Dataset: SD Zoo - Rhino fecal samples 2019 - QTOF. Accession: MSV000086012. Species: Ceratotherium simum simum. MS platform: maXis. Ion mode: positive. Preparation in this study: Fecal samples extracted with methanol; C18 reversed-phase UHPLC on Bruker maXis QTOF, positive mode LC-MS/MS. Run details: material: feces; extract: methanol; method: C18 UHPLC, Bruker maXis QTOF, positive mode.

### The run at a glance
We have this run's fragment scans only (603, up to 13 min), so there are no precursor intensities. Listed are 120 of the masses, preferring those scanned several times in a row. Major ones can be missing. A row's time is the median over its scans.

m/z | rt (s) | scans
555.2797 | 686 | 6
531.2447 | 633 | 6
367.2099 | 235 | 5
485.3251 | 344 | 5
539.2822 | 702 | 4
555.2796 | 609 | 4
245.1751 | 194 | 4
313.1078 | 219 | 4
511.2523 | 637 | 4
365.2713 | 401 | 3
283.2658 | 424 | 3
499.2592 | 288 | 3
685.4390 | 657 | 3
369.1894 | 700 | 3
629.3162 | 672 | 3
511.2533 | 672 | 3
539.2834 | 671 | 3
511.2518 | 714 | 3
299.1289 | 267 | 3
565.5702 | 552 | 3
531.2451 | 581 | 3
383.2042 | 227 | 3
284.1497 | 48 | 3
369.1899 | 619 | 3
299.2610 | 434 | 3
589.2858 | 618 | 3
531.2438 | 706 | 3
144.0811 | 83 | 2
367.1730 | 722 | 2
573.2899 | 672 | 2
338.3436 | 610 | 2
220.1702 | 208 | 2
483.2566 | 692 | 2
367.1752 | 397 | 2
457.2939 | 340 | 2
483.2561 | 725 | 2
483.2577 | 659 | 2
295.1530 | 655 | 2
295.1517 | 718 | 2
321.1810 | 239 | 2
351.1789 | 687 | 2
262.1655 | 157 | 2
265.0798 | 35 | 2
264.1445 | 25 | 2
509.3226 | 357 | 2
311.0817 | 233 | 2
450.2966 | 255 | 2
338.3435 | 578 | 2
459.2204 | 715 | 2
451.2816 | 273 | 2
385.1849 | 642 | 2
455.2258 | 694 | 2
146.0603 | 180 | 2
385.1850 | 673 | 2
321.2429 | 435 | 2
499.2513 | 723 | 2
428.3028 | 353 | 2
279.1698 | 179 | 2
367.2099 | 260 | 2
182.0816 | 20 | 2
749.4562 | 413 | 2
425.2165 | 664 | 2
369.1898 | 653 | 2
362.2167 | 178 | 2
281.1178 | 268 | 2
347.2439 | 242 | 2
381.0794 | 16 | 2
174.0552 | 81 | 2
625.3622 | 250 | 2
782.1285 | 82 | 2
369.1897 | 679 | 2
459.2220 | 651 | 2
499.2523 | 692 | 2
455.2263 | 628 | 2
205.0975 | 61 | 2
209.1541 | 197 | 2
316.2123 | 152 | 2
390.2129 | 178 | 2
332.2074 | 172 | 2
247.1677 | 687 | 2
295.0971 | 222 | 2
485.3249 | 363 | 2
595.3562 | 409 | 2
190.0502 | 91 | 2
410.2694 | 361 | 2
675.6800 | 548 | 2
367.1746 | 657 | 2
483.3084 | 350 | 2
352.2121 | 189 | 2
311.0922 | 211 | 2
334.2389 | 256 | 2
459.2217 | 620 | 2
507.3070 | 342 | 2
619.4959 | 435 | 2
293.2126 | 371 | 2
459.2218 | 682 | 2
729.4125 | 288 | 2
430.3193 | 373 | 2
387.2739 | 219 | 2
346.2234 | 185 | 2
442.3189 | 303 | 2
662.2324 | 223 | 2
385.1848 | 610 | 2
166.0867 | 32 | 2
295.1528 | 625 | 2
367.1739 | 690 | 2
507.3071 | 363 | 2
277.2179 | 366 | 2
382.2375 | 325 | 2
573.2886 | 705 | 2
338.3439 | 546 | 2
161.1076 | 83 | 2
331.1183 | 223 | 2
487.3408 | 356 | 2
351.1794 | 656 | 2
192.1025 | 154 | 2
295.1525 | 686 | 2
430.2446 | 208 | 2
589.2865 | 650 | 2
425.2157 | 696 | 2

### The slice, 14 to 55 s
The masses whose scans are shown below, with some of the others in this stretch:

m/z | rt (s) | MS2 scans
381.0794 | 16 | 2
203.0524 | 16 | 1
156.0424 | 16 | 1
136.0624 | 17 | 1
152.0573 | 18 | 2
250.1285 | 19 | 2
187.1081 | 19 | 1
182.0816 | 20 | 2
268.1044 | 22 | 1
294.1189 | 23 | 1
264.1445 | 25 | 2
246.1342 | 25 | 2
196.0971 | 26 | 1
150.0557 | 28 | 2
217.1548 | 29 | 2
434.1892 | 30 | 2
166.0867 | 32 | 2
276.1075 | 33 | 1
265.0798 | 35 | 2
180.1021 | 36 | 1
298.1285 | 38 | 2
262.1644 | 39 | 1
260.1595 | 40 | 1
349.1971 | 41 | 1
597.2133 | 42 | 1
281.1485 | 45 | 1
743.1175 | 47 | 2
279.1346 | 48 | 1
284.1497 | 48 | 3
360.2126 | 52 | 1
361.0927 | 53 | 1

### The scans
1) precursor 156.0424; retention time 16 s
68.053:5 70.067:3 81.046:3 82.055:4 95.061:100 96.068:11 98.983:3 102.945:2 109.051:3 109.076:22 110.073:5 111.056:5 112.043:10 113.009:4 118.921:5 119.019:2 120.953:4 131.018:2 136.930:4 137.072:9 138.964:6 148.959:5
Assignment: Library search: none. Formula: undetermined.

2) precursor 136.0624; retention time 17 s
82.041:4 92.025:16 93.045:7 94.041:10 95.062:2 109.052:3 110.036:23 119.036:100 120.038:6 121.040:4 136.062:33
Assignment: Tentative: Adenine (C5H5N5, [M+H]+), Nc1ncnc2[nH]cnc12, or a close isomer. Belongs to Organoheterocyclic compounds > Imidazopyrimidines.
Fragment ions: 136.062 = C5H6N5+ precursor; 119.036 = C5H3N4+; 109.052 = C4H5N4+; 94.041 = C4H4N3+; 92.025 = C4H2N3+; 82.041 = C3H4N3+

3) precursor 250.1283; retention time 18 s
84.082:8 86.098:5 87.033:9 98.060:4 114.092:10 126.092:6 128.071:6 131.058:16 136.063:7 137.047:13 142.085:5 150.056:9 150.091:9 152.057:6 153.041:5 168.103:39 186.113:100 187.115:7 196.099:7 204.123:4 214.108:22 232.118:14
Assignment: C10H20NO6+; most likely C10H19NO6 as [M+H]+. No structure assigned. (p = 0.97). Likely class: Carboxylic acids and derivatives.
Chance of each structure for C10H19NO6 [M+H]+: CC(C)C(NCC(=O)C(O)C(O)CO)C(=O)O 0.30; O=C(O)CCCCNCC1(O)OCC(O)C1O 0.08; something else 0.62
Fragment ions: 232.118 = C10H18NO5+; 214.108 = C10H16NO4+; 196.099 = C10H14NO3+; 186.113 = C9H16NO3+; 168.103 = C9H14NO2+; 153.041 = C4H9O6+; 152.057 = C4H10NO5+; 150.056 = C8H8NO2+; 128.071 = C6H10NO2+; 126.092 = C7H12NO+; 114.092 = C6H12NO+; 86.098 = C5H12N+; 84.082 = C5H10N+

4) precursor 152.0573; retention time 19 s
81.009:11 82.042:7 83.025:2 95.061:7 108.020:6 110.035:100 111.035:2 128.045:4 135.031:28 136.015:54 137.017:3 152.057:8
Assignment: Composition C5H6N5O+; not identified further. (p = 1.00). Likely class: Imidazopyrimidines.
Fragment ions: 152.057 = C5H6N5O+ precursor; 135.031 = C5H3N4O+; 110.035 = C4H4N3O+; 108.020 = C4H2N3O+; 81.009 = C3HN2O+

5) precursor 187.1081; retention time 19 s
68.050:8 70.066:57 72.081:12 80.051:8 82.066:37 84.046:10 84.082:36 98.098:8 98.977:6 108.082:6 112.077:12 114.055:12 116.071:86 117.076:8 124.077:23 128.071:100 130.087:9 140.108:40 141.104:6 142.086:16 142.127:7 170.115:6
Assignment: Composition C8H15N2O3+; not identified further. (p = 0.98). Likely class: Carboxylic acids and derivatives. A better scan would help confirm this.
Chance of each structure for C8H14N2O3 [M+H]+: Alanyl-proline, CC(N)C(=O)N1CCCC1C(=O)O 0.24; something else 0.76
Fragment ions: 141.104 = C7H13N2O+; 130.087 = C6H12NO2+; 128.071 = C6H10NO2+; 124.077 = C7H10NO+; 116.071 = C5H10NO2+; 114.055 = C5H8NO2+; 112.077 = C6H10NO+; 108.082 = C7H10N+; 98.098 = C6H12N+; 84.082 = C5H10N+; 84.046 = C4H6NO+; 82.066 = C5H8N+; 80.051 = C5H6N+; 72.081 = C4H10N+; 70.066 = C4H8N+; 68.050 = C4H6N+

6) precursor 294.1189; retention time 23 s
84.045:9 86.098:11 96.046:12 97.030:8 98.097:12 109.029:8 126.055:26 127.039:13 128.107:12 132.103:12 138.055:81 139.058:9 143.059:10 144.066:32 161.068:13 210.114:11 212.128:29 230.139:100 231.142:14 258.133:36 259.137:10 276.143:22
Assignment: Composition C11H20NO8+; not identified further.

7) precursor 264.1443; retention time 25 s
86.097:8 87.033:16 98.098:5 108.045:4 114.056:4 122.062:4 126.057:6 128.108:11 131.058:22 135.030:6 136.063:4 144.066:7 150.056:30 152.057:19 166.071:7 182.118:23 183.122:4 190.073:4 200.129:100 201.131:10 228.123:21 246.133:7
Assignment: C11H22NO6+; most likely C11H21NO6 as [M+H]+. No structure assigned. (p = 0.97). Likely class: Carboxylic acids and derivatives.
Chance of each structure for C11H21NO6 [M+H]+: CC(C)CC(NCC(=O)C(O)C(O)CO)C(=O)O 0.12; CC(C)CC(NCC1(O)OCC(O)C1O)C(=O)O (in silico) 0.11; something else 0.77
Fragment ions: 228.123 = C11H18NO4+; 200.129 = C10H18NO3+; 182.118 = C10H16NO2+; 166.071 = C5H12NO5+; 152.057 = C4H10NO5+; 150.056 = C8H8NO2+; 144.066 = C6H10NO3+; 135.030 = C4H7O5+; 128.108 = C7H14NO+; 126.057 = C6H8NO2+; 122.062 = C7H8NO+; 114.056 = C5H8NO2+; 98.098 = C6H12N+; 86.097 = C5H12N+

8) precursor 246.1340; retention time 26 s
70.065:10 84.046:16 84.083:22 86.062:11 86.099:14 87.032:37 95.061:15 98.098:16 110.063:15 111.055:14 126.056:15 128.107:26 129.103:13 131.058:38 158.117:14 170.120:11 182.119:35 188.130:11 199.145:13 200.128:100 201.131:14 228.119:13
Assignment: Elutes with scan 7, and the two masses fit one molecule, C11H21NO6, as [M+H]+ there and [M+H-H2O]+ here. So this ion is probably C11H20NO5+.

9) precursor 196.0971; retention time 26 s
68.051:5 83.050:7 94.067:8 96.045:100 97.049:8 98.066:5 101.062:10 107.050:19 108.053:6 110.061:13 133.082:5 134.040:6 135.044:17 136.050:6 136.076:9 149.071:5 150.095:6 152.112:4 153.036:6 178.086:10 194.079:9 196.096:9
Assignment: Composition C10H14NO3+; not identified further. (p = 0.99).
Fragment ions: 196.096 = C10H14NO3+ precursor; 136.076 = C8H10NO+; 135.044 = C8H7O2+; 110.061 = C6H8NO+; 107.050 = C7H7O+; 96.045 = C5H6NO+; 94.067 = C6H8N+; 83.050 = C5H7O+; 68.051 = C4H6N+

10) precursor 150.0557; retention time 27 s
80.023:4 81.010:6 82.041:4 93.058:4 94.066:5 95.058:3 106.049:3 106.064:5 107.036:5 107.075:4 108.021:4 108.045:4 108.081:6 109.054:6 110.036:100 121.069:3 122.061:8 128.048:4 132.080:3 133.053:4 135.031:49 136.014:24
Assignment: Tentative composition C8H8NO2+.

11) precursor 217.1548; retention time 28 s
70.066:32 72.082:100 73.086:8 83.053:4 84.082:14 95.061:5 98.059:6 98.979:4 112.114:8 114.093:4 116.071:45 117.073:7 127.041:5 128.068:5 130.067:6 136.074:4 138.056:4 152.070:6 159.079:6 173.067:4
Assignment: C10H21N2O3+; most likely C10H20N2O3 as [M+H]+. No structure assigned. (p = 0.94). Likely class: Carboxylic acids and derivatives.
Chance of each structure for C10H20N2O3 [M+H]+: Valylvaline, CC(C)C(N)C(=O)NC(C(=O)O)C(C)C 0.16; something else 0.84
Fragment ions: 159.079 = C6H11N2O3+; 116.071 = C5H10NO2+; 112.114 = C7H14N+; 95.061 = C5H7N2+; 84.082 = C5H10N+; 72.082 = C4H10N+; 70.066 = C4H8N+

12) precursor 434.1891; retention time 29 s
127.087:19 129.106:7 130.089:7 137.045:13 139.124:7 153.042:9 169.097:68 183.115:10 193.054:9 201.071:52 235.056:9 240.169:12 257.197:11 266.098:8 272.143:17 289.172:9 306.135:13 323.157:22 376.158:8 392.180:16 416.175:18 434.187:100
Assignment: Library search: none. Formula: undetermined. Mass differences fit C2H2O to 392.180. Fragments with one fitting formula: 139.124 C8H15N2+.

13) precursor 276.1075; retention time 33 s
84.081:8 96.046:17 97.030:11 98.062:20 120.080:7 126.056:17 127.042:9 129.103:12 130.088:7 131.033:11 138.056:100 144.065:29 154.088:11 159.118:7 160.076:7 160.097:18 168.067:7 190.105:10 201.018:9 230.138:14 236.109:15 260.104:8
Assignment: Tentative composition C11H18NO7+. (p = 0.70).
Fragment ions: 168.067 = C8H10NO3+; 160.097 = C7H14NO3+; 160.076 = C10H10NO+; 154.088 = C8H12NO2+; 138.056 = C7H8NO2+; 126.056 = C6H8NO2+; 98.062 = C5H8NO+; 97.030 = C5H5O2+; 96.046 = C5H6NO+; 84.081 = C5H10N+

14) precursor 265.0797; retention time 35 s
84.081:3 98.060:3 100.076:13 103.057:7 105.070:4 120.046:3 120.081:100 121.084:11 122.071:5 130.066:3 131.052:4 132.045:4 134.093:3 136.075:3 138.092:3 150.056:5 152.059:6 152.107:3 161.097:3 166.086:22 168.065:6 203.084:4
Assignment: [M+Na]+ of C10H14N2O5; a weak lead is 5-Methyl-3-deoxyuridine, Cc1cn(C2OC(CO)CC2O)c(=O)[nH]c1=O or something close to it. This ion alone may not settle the call. (p = 0.67).
Fragment ions: 168.065 = C6H11NNaO3+; 150.056 = C8H8NO2+; 132.045 = C8H6NO+; 120.081 = C8H10N+; 105.070 = C8H9+; 100.076 = C5H10NO+

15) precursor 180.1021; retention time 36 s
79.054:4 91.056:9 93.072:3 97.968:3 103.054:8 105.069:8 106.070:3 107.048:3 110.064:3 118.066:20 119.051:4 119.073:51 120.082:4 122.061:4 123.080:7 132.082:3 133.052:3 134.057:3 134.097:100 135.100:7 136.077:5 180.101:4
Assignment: C10H14NO2+; most likely C10H13NO2 as [M+H]+. No structure assigned. (p = 0.98).
Chance of each structure for C10H13NO2 [M+H]+: N-Methylphenylalanine, CNC(Cc1ccccc1)C(=O)O 0.46; something else 0.54
Fragment ions: 180.101 = C10H14NO2+ precursor; 136.077 = C8H10NO+; 134.097 = C9H12N+; 120.082 = C8H10N+; 119.073 = C8H9N+•; 118.066 = C8H8N+; 105.069 = C8H9+; 103.054 = C8H7+

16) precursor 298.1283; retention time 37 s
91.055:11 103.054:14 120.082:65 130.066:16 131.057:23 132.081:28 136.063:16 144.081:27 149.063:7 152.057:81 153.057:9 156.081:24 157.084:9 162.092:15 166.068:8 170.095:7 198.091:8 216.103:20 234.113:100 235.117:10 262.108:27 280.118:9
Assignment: C14H20NO6+; most likely C14H19NO6 as [M+H]+. No structure assigned. (p = 0.89). Likely class: Carboxylic acids and derivatives. A better scan would help confirm this.
Chance of each structure for C14H19NO6 [M+H]+: O=C(O)C(Cc1ccccc1)NCC1(O)OCC(O)C1O 0.23; O=CC(NC(Cc1ccccc1)C(=O)O)C(O)C(O)CO (in silico) 0.04; something else 0.73
Fragment ions: 280.118 = C14H18NO5+; 262.108 = C14H16NO4+; 234.113 = C13H16NO3+; 216.103 = C13H14NO2+; 162.092 = C10H12NO+; 152.057 = C4H10NO5+; 144.081 = C10H10N+; 132.081 = C9H10N+; 130.066 = C9H8N+; 120.082 = C8H10N+; 103.054 = C8H7+; 91.055 = C7H7+

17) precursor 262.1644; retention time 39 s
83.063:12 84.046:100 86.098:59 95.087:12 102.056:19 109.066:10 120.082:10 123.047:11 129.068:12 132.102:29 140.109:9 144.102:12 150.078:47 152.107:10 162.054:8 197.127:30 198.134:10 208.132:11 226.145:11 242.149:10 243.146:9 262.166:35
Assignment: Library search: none. Tentative formulas, best first: C12H24NO5+ 0.79. The first would be C12H23NO5 as [M+H]+. Under C12H24NO5+: peaks explained: 226.145 C12H20NO3+, 152.107 C9H14NO+, 150.078 C5H12NO4+, 144.102 C7H14NO2+, 132.102 C6H14NO2+, 120.082 C8H10N+, 109.066 C7H9O+, 102.056 C4H8NO2+, 95.087 C7H11+, 86.098 C5H12N+, 84.046 C4H6NO+. Mass differences fit 2 H2O to 226.145, 3 H2O to 208.132.

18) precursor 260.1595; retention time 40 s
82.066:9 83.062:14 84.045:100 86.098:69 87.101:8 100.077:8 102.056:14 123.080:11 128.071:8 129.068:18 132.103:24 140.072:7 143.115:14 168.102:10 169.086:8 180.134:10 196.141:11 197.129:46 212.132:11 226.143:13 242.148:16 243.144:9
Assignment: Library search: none. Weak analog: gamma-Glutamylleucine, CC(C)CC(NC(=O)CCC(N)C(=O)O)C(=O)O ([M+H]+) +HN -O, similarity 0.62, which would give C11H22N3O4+. Tentative formulas, best first: C11H22N3O4+ 0.21. Fragments with one fitting formula: 86.098 C5H12N+, 84.045 C4H6NO+. Possible markers: 86.098 (leucine or isoleucine immonium), 84.045 (glutamate or glutamine fragment).

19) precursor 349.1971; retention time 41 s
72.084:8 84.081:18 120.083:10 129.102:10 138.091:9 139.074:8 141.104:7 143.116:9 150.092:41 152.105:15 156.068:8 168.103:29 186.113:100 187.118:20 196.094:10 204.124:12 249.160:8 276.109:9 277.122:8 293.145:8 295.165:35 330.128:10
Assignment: C15H29N2O7+; most likely C15H28N2O7 as [M+H]+. No structure assigned. (p = 0.81).
Fragment ions: 276.109 = C11H18NO7+; 249.160 = C14H21N2O2+; 204.124 = C9H18NO4+; 186.113 = C9H16NO3+; 168.103 = C9H14NO2+; 150.092 = C9H12NO+; 141.104 = C7H13N2O+; 120.083 = C8H10N+; 84.081 = C5H10N+

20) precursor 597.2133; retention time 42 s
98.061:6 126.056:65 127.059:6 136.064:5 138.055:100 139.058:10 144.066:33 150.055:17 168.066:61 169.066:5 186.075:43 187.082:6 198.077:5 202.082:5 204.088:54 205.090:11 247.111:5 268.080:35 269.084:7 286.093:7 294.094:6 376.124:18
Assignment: Level 3: related to the [M+H]+ ion of (NAG)(DAM)-None, CC(=O)NC1C(OC2C(COC(C)=O)OC(O)C(NC(C)=O)C2OC(C)C(=O)O)OC(CO)C(O)C1O, with +C2H2O2 (+58.0055 Da). That gives C23H36N2O16 ([M+H]+). Treat the relationship as a lead only.
Fragment ions: 376.124 = C15H22NO10+; 294.094 = C21H12NO+; 286.093 = C12H16NO7+; 204.088 = C8H14NO5+; 168.066 = C8H10NO3+; 150.055 = C8H8NO2+; 144.066 = C6H10NO3+; 138.055 = C7H8NO2+; 126.056 = C6H8NO2+

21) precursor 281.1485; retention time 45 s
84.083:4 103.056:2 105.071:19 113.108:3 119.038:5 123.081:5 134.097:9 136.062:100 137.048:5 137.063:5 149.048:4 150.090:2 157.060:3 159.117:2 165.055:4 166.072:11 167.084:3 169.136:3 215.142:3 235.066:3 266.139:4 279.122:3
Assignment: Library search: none. Formula: undetermined. Fragments with one fitting formula: 134.097 C9H12N+.

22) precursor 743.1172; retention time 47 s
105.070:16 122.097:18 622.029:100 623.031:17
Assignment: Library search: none. Formula: undetermined. Fragments with one fitting formula: 122.097 C8H12N+, 105.070 C8H9+.

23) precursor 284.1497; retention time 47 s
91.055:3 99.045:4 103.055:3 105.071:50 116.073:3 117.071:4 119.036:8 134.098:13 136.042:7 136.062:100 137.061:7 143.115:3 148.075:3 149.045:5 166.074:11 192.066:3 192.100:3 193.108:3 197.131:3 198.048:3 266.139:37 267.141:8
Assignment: Composition C14H22NO5+; not identified further. (p = 0.92).
Fragment ions: 266.139 = C14H20NO4+; 149.045 = C5H9O5+; 136.062 = C4H10NO4+; 134.098 = C9H12N+; 117.071 = C9H9+; 105.071 = C8H9+; 99.045 = C5H7O2+

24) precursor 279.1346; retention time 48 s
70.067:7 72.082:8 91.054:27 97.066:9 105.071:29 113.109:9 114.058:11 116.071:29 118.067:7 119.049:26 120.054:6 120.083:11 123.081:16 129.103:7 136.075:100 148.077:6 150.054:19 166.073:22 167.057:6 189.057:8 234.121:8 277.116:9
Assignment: C14H19N2O4+; most likely C14H18N2O4 as [M+H]+. No structure assigned.

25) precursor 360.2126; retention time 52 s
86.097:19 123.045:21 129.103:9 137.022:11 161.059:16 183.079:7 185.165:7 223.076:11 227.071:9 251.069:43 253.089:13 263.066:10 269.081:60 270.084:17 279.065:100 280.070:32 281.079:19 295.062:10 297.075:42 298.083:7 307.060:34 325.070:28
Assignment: Tentative composition C16H30N3O6+. The call may need more than this one scan. Some main peaks are unassigned, so the spectrum may be mixed.

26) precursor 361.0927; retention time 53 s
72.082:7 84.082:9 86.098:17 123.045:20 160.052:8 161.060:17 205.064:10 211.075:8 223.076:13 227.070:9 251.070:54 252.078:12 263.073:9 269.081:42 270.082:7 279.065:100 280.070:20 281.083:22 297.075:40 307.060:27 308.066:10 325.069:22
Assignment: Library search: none. Formula: undetermined. Mass differences fit 3 H2O to 307.060. Fragments with one fitting formula: 86.098 C5H12N+, 84.082 C5H10N+, 72.082 C4H10N+. Possible markers: 86.098 (leucine or isoleucine immonium).

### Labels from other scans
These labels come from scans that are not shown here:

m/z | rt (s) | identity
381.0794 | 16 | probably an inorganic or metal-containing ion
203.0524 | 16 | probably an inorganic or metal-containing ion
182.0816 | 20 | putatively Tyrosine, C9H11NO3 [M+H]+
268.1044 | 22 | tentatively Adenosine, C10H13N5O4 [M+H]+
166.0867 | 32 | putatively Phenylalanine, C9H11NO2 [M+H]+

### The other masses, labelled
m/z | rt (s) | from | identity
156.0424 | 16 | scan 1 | no label
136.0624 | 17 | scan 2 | tentatively Adenine or an isomer, C5H5N5 [M+H]+
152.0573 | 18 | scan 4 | C5H6N5O+
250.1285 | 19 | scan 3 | probably C10H19NO6 [M+H]+
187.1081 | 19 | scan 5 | probably C8H15N2O3+
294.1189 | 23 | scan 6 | probably C11H20NO8+
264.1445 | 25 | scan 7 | probably C11H21NO6 [M+H]+
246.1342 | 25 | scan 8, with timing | probably [M+H-H2O]+ of the molecule that gives 264.1445 (C11H21NO6)
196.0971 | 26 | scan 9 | C10H14NO3+
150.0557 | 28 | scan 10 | tentatively C8H8NO2+
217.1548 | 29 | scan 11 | probably C10H20N2O3 [M+H]+
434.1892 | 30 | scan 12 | no label
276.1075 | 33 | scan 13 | tentatively C11H18NO7+
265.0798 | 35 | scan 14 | tentatively 5-Methyl-3-deoxyuridine or an isomer, C10H14N2O5 [M+Na]+
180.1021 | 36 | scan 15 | probably C10H13NO2 [M+H]+
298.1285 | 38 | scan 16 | probably C14H19NO6 [M+H]+
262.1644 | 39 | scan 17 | no label
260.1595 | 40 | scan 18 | no label
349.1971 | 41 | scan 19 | probably C15H28N2O7 [M+H]+
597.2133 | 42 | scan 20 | probably C23H36N2O16 [M+H]+
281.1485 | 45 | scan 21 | no label
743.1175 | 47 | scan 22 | no label
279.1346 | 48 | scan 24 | probably C14H18N2O4 [M+H]+
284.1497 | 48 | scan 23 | C14H22NO5+
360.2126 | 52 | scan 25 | tentatively C16H30N3O6+ (the spectrum may be mixed)
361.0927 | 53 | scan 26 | no label

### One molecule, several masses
- At 25 s, 2 masses probably come from one molecule, C11H21NO6: 264.1445 [M+H]+ and 246.1342 [M+H-H2O]+.